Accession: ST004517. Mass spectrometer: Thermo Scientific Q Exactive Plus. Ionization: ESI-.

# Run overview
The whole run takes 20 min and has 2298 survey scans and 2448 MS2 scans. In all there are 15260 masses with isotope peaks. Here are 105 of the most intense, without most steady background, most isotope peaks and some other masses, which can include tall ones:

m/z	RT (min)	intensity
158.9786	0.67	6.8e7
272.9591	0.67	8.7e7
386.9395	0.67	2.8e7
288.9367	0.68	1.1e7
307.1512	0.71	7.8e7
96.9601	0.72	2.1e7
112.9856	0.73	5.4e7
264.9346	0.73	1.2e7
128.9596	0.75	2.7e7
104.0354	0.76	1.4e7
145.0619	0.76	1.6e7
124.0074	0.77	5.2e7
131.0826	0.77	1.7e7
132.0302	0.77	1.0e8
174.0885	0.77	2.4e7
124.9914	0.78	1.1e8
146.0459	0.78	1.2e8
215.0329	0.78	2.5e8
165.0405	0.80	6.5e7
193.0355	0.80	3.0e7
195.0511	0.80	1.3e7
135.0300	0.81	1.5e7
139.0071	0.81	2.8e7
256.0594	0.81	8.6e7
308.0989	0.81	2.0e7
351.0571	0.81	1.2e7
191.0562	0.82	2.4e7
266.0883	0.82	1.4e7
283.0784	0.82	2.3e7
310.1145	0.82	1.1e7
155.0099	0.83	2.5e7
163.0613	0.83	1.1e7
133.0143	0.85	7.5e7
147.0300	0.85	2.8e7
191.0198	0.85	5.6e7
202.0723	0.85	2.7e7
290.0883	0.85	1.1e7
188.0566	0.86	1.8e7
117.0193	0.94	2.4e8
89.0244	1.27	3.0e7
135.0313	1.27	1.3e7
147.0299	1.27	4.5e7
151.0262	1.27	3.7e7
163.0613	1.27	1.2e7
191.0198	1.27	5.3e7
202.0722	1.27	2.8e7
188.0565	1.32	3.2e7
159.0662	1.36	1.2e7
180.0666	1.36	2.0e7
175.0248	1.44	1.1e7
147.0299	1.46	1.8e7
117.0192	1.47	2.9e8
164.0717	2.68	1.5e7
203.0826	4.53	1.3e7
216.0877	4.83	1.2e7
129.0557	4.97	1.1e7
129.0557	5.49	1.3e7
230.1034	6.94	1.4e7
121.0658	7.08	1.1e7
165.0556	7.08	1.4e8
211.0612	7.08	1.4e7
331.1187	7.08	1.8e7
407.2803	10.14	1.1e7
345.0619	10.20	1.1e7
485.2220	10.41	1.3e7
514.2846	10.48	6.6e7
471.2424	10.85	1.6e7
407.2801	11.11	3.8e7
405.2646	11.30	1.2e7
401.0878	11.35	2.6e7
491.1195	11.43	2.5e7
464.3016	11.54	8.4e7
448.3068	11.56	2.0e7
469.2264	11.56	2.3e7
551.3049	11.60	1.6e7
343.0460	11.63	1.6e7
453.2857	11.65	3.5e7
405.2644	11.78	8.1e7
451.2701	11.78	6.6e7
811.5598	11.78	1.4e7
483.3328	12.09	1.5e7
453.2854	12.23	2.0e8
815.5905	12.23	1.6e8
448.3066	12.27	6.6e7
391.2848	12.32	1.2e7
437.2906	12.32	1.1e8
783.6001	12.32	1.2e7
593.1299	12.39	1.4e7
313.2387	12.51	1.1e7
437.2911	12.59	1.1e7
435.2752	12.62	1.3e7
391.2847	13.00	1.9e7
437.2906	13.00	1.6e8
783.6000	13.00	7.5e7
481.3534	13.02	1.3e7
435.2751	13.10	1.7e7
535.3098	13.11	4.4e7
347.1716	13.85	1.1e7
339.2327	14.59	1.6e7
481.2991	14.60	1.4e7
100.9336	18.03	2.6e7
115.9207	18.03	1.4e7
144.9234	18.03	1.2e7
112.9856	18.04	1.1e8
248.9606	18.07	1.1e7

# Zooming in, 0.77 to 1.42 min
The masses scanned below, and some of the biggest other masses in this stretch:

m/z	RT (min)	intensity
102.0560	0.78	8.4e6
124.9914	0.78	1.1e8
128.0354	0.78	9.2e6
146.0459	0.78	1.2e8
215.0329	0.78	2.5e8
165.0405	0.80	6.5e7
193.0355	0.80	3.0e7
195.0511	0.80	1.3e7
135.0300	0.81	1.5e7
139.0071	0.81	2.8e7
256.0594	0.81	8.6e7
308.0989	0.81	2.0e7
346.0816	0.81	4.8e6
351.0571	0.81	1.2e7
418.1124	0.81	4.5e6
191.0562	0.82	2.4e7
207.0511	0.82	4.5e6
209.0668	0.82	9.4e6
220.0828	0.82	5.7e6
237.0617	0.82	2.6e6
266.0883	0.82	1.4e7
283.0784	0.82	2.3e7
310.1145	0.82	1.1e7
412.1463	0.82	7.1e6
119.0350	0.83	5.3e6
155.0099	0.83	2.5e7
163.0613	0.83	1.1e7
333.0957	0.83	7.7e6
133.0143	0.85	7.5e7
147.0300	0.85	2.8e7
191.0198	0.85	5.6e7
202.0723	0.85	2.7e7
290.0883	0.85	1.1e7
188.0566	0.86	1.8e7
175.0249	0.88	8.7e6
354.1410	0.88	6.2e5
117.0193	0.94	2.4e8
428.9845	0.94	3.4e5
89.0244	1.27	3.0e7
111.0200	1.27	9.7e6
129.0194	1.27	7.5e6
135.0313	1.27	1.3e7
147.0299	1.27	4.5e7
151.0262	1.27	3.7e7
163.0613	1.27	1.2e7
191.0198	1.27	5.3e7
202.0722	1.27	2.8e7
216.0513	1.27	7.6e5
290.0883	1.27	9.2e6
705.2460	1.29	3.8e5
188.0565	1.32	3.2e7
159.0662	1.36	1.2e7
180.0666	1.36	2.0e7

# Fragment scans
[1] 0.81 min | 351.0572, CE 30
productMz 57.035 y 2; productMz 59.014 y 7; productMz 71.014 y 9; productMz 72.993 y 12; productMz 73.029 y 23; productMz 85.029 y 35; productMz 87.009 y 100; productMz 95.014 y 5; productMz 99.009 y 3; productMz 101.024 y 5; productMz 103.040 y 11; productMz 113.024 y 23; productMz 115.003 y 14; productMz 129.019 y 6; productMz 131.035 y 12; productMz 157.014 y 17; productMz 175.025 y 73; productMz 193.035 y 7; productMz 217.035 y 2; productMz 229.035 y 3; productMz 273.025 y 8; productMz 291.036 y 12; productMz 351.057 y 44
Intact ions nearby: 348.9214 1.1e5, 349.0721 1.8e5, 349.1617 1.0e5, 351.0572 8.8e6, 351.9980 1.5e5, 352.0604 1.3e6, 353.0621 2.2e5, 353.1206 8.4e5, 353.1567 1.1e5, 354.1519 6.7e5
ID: The ion is C12H15O12-. Estimated probability 1.00.
Fragment ions: 59.014: C2H3O2-; 71.014: C3H3O2-; 72.993: C2HO3-; 73.029: C3H5O2-; 85.029: C4H5O2-; 87.009: C3H3O3-; 95.014: C5H3O2-; 101.024: C4H5O3-; 103.040: C4H7O3-; 113.024: C5H5O3-; 115.003: C4H3O4-; 129.019: C5H5O4-; 131.035: C5H7O4-; 157.014: C6H5O5-; 175.025: C6H7O6-; 193.035: C6H9O7-; 273.025: C10H9O9-; 291.036: C10H11O10-; 351.057: C12H15O12- (precursor)

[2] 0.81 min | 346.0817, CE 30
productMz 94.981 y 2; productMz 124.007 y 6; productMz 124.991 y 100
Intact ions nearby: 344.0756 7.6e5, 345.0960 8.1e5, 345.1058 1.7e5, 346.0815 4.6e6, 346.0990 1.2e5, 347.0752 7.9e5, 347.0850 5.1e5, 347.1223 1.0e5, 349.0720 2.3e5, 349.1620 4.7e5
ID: Ion C10H20NO10S-, likely [M+CH3COO]- of C8H17NO8S; structure open. Another ion of the same compound would help confirm this. Estimated probability 0.83.
Fragment ions: 124.007: C2H6NO3S-; 124.991: C2H5O4S-

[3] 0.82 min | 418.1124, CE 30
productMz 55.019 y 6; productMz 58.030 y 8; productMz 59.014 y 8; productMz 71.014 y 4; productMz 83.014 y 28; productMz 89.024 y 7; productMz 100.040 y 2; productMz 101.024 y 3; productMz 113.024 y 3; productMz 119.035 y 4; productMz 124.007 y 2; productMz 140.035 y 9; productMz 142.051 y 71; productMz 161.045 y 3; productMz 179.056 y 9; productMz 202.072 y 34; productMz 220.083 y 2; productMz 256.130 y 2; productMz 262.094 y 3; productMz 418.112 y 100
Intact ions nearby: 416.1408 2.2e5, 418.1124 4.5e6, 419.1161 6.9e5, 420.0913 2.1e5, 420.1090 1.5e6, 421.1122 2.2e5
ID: [M+Cl]- of C14H25NO11; probably Glycan Lacto-N-biose, CC(=O)NC1C(O)OC(CO)C(O)C1OC1OC(CO)C(O)C(O)C1O or a near isomer. Another ion of the same compound would help confirm this. Estimated probability 0.77.
Fragment ions: 55.019: C3H3O-; 58.030: C2H4NO-; 59.014: C2H3O2-; 71.014: C3H3O2-; 83.014: C4H3O2-; 89.024: C3H5O3-; 101.024: C4H5O3-; 113.024: C5H5O3-; 119.035: C4H7O4-; 140.035: C6H6NO3-; 142.051: C6H8NO3-; 161.045: C6H9O5-; 179.056: C6H11O6-; 202.072: C8H12NO5-; 418.112: C14H25ClNO11- (precursor)

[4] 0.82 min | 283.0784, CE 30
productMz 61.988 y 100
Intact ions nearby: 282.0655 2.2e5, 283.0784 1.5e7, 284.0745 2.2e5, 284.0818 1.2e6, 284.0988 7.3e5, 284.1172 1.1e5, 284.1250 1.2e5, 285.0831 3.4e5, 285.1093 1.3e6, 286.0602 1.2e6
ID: Best ion formula, uncertain: C8H15N2O9-. This scan alone may not settle the call. Estimated probability 0.70.

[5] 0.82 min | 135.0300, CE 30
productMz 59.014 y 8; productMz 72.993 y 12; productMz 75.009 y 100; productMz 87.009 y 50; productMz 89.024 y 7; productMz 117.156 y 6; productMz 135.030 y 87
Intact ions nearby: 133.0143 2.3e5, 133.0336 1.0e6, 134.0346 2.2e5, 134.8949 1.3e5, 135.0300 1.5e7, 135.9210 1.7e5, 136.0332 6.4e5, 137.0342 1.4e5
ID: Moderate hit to Threonic acid, O=C(O)C(O)C(O)CO; C4H8O5 as [M-H]-. The formula is firmer than the structure. Class: Organic oxygen compounds > Organooxygen compounds.
Fragment ions: 59.014: C2H3O2-; 72.993: C2HO3-; 75.009: C2H3O3-; 87.009: C3H3O3-; 89.024: C3H5O3-; 135.030: C4H7O5- (precursor)

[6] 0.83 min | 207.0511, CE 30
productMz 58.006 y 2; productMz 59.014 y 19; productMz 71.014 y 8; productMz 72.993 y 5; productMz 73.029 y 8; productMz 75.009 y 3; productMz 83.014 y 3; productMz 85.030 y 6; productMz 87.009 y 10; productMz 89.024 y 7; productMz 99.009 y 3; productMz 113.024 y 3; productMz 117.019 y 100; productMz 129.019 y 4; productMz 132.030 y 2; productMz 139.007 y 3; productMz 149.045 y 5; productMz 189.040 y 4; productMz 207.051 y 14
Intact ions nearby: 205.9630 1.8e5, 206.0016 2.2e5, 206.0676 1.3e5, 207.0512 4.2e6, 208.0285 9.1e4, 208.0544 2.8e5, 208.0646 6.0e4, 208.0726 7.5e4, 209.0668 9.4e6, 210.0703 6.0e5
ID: The ion is C7H11O7-. Estimated probability 1.00.
Fragment ions: 59.014: C2H3O2-; 71.014: C3H3O2-; 72.993: C2HO3-; 73.029: C3H5O2-; 85.030: C4H5O2-; 87.009: C3H3O3-; 89.024: C3H5O3-; 117.019: C4H5O4-; 129.019: C5H5O4-; 149.045: C5H9O5-; 189.040: C7H9O6-; 207.051: C7H11O7- (precursor)

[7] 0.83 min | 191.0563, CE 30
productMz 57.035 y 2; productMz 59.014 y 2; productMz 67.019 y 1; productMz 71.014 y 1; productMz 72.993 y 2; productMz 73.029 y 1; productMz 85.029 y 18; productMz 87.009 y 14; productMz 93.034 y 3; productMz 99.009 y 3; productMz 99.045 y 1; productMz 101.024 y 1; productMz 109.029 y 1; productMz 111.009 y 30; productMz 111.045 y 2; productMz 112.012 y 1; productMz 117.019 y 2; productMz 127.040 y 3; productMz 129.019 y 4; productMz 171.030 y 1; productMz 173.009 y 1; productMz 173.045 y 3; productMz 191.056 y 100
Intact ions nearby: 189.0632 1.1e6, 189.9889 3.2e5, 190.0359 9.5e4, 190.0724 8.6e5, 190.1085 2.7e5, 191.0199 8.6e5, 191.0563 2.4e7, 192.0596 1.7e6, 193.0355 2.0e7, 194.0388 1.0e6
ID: The ion is C7H11O6-. Estimated probability 1.00. Likely class: Organooxygen compounds.
Fragment ions: 57.035: C3H5O-; 59.014: C2H3O2-; 72.993: C2HO3-; 85.029: C4H5O2-; 87.009: C3H3O3-; 93.034: C6H5O-; 99.009: C4H3O3-; 111.009: C5H3O3-; 111.045: C6H7O2-; 117.019: C4H5O4-; 127.040: C6H7O3-; 129.019: C5H5O4-; 173.045: C7H9O5-; 191.056: C7H11O6- (precursor)

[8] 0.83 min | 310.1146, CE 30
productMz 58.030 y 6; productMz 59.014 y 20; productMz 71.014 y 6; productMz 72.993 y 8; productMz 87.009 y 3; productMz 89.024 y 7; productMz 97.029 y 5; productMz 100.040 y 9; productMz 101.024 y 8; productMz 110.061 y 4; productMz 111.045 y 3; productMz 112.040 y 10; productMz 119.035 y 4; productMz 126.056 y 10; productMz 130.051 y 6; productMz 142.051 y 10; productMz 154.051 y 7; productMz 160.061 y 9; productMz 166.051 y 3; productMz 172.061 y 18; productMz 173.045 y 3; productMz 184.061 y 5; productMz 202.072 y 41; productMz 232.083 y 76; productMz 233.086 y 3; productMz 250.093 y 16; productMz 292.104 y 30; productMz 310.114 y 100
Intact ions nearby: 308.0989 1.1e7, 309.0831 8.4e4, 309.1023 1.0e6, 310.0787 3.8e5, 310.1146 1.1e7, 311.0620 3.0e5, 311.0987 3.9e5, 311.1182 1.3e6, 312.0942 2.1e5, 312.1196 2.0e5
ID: The ion is C11H20NO9-. Estimated probability 1.00.
Fragment ions: 58.030: C2H4NO-; 59.014: C2H3O2-; 71.014: C3H3O2-; 72.993: C2HO3-; 87.009: C3H3O3-; 89.024: C3H5O3-; 97.029: C5H5O2-; 100.040: C4H6NO2-; 101.024: C4H5O3-; 110.061: C6H8NO-; 112.040: C5H6NO2-; 119.035: C4H7O4-; 126.056: C6H8NO2-; 130.051: C5H8NO3-; 142.051: C6H8NO3-; 154.051: C7H8NO3-; 160.061: C6H10NO4-; 172.061: C7H10NO4-; 184.061: C8H10NO4-; 202.072: C8H12NO5-; 232.083: C9H14NO6-; 250.093: C9H16NO7-; 292.104: C11H18NO8-; 310.114: C11H20NO9- (precursor)

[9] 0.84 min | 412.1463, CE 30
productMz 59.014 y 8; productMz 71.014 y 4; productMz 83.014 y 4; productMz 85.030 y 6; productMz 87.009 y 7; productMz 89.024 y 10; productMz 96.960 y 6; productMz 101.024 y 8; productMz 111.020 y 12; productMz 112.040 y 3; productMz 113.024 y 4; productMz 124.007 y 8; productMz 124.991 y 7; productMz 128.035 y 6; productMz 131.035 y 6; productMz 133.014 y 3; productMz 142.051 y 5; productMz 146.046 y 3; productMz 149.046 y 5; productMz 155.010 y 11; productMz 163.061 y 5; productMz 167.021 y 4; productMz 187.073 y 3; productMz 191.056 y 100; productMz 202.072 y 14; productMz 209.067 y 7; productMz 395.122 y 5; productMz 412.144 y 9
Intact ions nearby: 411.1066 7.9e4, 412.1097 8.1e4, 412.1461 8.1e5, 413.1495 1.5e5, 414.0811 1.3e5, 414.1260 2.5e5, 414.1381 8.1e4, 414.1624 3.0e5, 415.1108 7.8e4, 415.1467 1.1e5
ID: Best ion formula, uncertain: C15H26NO12-. Estimated probability 0.78. Likely class: Organooxygen compounds.
Fragment ions: 59.014: C2H3O2-; 71.014: C3H3O2-; 83.014: C4H3O2-; 85.030: C4H5O2-; 87.009: C3H3O3-; 89.024: C3H5O3-; 101.024: C4H5O3-; 113.024: C5H5O3-; 128.035: C5H6NO3-; 131.035: C5H7O4-; 142.051: C6H8NO3-; 149.046: C5H9O5-; 163.061: C6H11O5-; 191.056: C7H11O6-; 202.072: C8H12NO5-; 209.067: C7H13O7-; 412.144: C15H26NO12- (precursor)

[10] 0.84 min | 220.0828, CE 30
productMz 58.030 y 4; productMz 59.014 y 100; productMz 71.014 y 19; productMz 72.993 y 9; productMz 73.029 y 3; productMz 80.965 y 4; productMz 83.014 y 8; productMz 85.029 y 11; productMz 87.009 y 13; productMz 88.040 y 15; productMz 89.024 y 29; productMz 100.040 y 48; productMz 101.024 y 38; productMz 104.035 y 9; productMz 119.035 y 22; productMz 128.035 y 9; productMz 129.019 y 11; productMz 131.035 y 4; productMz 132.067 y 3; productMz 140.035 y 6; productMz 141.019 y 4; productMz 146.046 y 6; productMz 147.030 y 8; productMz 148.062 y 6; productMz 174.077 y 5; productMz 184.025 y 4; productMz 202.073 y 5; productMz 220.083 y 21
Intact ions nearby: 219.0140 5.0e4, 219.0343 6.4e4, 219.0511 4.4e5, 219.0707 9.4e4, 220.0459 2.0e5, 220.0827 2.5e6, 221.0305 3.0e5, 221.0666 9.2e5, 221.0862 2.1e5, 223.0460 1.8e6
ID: Formula C8H15NO6, ion [M-H]-. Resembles N-acetylglucosamine (C(O)C1OC(O)C(N=C(C)O)C(O)C1O) but not peak for peak; possibly an isomer. Alternative with the same formula: N-Acetyl-D-Mannosamine (CC(O)=NC(C=O)C(O)C(O)C(O)CO). Compound class: Organooxygen compounds.
Fragment ions: 58.030: C2H4NO-; 59.014: C2H3O2-; 71.014: C3H3O2-; 72.993: C2HO3-; 83.014: C4H3O2-; 89.024: C3H5O3-; 100.040: C4H6NO2-; 101.024: C4H5O3-; 119.035: C4H7O4-; 220.083: C8H14NO6- (precursor)

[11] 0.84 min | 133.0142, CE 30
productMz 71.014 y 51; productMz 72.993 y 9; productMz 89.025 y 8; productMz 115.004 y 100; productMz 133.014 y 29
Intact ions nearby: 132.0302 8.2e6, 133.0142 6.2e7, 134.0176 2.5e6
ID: [M-H]- of C4H6O5, probably Malic acid, O=C(O)CC(O)C(=O)O. Estimated probability 0.83. Likely class: Hydroxy acids and derivatives.
Candidates for C4H6O5 [M-H]-, with the chance of each: Malic acid, O=C(O)CC(O)C(=O)O (0.83); 2,3-dihydroxy-4-oxobutanoic acid, O=CC(O)C(O)C(=O)O (0.03); not listed (0.14)
Fragment ions: 71.014: C3H3O2-; 72.993: C2HO3-; 89.025: C3H5O3-; 115.004: C4H3O4-; 133.014: C4H5O5- (precursor)

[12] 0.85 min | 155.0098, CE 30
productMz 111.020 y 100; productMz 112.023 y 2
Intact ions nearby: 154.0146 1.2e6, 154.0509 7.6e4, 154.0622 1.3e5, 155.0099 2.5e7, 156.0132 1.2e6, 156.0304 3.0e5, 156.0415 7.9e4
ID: Ion C5H3N2O4-, likely [M-H]- of C5H4N2O4; structure open. Estimated probability 0.99.
Candidates for C5H4N2O4 [M-H]-, with the chance of each: Orotic acid, O=C(O)c1cc(O)nc(O)n1 (0.36); not listed (0.64)
Fragment ions: 111.020: C4H3N2O2-

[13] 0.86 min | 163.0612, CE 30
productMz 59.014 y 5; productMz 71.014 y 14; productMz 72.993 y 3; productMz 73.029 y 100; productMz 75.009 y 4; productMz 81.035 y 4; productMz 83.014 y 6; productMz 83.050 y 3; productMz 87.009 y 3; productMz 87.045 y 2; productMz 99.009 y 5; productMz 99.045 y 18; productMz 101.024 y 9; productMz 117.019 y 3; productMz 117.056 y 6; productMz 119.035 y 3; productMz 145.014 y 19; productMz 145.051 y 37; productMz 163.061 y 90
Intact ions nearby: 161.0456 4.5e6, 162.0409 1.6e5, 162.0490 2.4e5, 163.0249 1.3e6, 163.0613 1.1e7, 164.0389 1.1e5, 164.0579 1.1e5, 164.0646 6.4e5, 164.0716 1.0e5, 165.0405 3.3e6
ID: The ion is C6H11O5-. Estimated probability 1.00.
Fragment ions: 59.014: C2H3O2-; 71.014: C3H3O2-; 73.029: C3H5O2-; 81.035: C5H5O-; 83.014: C4H3O2-; 99.009: C4H3O3-; 99.045: C5H7O2-; 101.024: C4H5O3-; 117.056: C5H9O3-; 145.051: C6H9O4-; 163.061: C6H11O5- (precursor)

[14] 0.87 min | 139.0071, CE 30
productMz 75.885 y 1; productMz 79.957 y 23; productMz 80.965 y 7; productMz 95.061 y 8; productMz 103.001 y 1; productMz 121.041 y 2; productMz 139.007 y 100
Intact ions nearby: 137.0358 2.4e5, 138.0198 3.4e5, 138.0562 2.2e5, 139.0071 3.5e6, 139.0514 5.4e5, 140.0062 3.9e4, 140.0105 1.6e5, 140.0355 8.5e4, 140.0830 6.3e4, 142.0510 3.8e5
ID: [M-H]- of C3H8O4S, probably 3-hydroxypropane-1-sulfonic acid, O=S(=O)(O)CCCO. Estimated probability 0.77. Likely class: Organic sulfonic acids and derivatives.
Candidates for C3H8O4S [M-H]-, with the chance of each: 3-hydroxypropane-1-sulfonic acid, O=S(=O)(O)CCCO (0.77); not listed (0.23)
Fragment ions: 80.965: HO3S-; 139.007: C3H7O4S- (precursor)

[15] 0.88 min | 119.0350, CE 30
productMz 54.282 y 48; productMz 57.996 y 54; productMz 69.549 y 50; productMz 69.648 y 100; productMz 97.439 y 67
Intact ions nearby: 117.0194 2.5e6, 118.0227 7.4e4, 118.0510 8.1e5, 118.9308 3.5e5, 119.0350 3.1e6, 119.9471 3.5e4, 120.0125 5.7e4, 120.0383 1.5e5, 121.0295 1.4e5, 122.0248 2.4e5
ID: Appears at about the same time as scan 10, whose fragments include this mass, so it may be a piece broken off in the ion source. From this scan alone: The ion is C4H7O4-. May be an in-source fragment. Much of the strong signal is not assigned to this ion.

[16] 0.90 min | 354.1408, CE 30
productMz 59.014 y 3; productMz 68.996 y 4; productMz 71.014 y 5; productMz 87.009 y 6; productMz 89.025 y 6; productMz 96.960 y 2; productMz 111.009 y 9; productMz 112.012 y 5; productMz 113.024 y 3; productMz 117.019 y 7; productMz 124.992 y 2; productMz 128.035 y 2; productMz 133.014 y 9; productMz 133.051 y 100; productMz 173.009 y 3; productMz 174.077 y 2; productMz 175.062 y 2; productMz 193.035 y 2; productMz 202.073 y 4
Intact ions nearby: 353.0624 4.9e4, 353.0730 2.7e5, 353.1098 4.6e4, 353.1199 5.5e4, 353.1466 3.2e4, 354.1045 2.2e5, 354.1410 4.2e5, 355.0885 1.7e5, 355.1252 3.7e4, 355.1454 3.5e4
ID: No formula scored well. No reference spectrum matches.

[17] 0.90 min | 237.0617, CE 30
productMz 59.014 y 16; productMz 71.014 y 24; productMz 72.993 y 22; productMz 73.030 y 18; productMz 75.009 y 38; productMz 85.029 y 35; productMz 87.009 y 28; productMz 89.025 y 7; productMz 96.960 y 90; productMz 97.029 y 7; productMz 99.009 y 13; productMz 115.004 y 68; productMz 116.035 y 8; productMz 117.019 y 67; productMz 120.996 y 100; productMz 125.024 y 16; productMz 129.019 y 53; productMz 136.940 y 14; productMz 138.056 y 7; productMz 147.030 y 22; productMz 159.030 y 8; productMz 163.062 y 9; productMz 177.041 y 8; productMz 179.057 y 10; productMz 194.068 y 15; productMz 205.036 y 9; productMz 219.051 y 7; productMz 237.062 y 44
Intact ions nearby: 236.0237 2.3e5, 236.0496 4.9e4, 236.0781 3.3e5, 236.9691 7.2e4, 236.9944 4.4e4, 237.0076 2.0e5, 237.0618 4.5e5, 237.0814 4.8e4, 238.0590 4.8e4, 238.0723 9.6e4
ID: The ion is C8H13O8-. Estimated probability 0.94.
Fragment ions: 59.014: C2H3O2-; 71.014: C3H3O2-; 72.993: C2HO3-; 73.030: C3H5O2-; 75.009: C2H3O3-; 85.029: C4H5O2-; 87.009: C3H3O3-; 89.025: C3H5O3-; 97.029: C5H5O2-; 99.009: C4H3O3-; 115.004: C4H3O4-; 117.019: C4H5O4-; 125.024: C6H5O3-; 129.019: C5H5O4-; 147.030: C5H7O5-; 159.030: C6H7O5-; 163.062: C6H11O5-; 177.041: C6H9O6-; 179.057: C6H11O6-; 205.036: C7H9O7-; 219.051: C8H11O7-; 237.062: C8H13O8- (precursor)

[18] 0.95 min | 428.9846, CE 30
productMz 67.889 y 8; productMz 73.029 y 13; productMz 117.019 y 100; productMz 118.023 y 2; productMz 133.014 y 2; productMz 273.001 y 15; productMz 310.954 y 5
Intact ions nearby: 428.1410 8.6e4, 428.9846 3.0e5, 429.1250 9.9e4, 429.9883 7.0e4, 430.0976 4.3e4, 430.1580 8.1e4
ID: No formula scored well. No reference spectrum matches.

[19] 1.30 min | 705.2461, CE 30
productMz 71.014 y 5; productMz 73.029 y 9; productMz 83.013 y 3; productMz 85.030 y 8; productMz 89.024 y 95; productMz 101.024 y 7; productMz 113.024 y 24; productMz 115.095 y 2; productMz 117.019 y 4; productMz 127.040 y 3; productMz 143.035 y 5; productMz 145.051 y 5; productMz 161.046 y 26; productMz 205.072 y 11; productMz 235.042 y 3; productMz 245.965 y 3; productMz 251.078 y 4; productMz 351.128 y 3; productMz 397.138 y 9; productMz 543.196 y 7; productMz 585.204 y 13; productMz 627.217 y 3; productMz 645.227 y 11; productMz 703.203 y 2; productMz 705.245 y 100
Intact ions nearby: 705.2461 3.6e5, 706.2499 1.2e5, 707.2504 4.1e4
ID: The ion is C27H45O21-. Estimated probability 0.98. Likely class: Organooxygen compounds.
Fragment ions: 71.014: C3H3O2-; 73.029: C3H5O2-; 85.030: C4H5O2-; 89.024: C3H5O3-; 101.024: C4H5O3-; 113.024: C5H5O3-; 117.019: C4H5O4-; 143.035: C6H7O4-; 145.051: C6H9O4-; 161.046: C6H9O5-; 205.072: C8H13O6-; 585.204: C23H37O17-; 705.245: C27H45O21- (precursor)

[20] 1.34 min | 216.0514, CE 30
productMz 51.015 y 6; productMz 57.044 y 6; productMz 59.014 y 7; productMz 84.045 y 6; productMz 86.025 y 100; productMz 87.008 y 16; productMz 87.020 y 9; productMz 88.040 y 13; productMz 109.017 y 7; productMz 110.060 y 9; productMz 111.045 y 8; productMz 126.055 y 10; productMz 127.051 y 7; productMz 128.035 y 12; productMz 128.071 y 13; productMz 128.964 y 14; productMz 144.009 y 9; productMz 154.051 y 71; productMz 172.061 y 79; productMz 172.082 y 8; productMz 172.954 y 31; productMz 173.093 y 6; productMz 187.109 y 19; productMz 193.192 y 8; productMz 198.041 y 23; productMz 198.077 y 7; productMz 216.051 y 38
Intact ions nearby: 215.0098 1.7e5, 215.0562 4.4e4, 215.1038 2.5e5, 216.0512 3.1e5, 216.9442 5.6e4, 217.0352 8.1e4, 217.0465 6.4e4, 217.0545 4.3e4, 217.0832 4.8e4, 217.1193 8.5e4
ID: The ion is C8H10NO6-. Estimated probability 1.00. Likely class: Carboxylic acids and derivatives.
Fragment ions: 59.014: C2H3O2-; 84.045: C4H6NO-; 86.025: C3H4NO2-; 87.008: C3H3O3-; 88.040: C3H6NO2-; 110.060: C6H8NO-; 111.045: C6H7O2-; 126.055: C6H8NO2-; 128.035: C5H6NO3-; 128.071: C6H10NO2-; 154.051: C7H8NO3-; 172.061: C7H10NO4-; 198.041: C8H8NO5-; 216.051: C8H10NO6- (precursor)

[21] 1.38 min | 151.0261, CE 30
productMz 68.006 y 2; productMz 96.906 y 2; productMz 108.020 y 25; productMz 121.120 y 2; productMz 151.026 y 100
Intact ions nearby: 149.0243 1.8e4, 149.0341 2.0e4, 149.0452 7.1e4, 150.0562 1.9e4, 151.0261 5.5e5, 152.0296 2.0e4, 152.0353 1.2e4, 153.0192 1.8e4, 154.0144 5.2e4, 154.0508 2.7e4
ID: The ion is C5H3N4O2-. May be an in-source fragment. Estimated probability 1.00.
Fragment ions: 108.020: C4H2N3O-; 151.026: C5H3N4O2- (precursor)

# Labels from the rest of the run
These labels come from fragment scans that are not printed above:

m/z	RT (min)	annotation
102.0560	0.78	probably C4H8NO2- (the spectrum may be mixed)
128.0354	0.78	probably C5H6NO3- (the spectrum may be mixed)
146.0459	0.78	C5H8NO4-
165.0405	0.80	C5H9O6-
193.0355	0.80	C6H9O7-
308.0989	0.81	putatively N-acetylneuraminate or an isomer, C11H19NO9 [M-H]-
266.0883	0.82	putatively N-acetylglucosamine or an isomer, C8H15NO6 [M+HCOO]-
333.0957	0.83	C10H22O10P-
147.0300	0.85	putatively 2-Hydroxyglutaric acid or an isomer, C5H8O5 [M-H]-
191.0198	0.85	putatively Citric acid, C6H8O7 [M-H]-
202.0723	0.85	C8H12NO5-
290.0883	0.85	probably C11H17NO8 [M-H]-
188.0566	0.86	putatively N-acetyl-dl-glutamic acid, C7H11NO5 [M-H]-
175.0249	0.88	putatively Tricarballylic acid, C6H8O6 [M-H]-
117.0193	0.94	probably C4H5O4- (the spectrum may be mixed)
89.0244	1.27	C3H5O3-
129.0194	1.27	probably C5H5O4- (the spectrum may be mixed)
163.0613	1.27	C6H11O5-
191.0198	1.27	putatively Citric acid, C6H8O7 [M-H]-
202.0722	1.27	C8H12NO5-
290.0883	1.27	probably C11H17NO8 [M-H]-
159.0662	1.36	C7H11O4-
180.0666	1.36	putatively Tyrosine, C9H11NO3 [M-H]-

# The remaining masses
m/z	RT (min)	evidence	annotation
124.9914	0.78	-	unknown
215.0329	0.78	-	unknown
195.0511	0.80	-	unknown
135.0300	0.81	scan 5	tentatively Threonic acid or an isomer, C4H8O5 [M-H]-
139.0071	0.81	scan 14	likely 3-hydroxypropane-1-sulfonic acid, C3H8O4S [M-H]-
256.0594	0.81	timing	probably [M+Cl]- of the molecule that gives 266.0883 (putatively N-acetylglucosamine or an isomer)
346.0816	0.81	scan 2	probably C8H17NO8S [M+CH3COO]-
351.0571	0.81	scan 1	C12H15O12-
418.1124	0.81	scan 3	likely Glycan Lacto-N-biose or an isomer, C14H25NO11 [M+Cl]-
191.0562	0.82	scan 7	C7H11O6-
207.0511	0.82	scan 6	C7H11O7-
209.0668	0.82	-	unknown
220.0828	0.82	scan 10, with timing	probably [M-H]- of the molecule that gives 266.0883 (putatively N-acetylglucosamine or an isomer)
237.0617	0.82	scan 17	C8H13O8-
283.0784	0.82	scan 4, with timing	probably [M+NO3]- of the molecule that gives 266.0883 (putatively N-acetylglucosamine or an isomer)
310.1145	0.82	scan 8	C11H20NO9-
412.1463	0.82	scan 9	tentatively C15H26NO12-
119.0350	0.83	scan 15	probably C4H7O4- (the spectrum may be mixed)
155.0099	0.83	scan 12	probably C5H4N2O4 [M-H]-
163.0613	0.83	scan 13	C6H11O5-
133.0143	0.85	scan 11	likely Malic acid, C4H6O5 [M-H]-
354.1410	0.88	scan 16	unknown
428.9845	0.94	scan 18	unknown
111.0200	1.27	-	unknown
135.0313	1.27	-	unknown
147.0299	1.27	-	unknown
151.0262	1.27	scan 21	C5H3N4O2-
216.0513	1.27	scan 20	C8H10NO6-
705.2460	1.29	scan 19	C27H45O21-
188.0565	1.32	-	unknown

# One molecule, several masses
- At 0.82 min, 4 masses probably come from one molecule, putatively N-acetylglucosamine or an isomer (C8H15NO6): 266.0883 [M+HCOO]-, 220.0828 [M-H]-, 256.0594 [M+Cl]- and 283.0784 [M+NO3]-.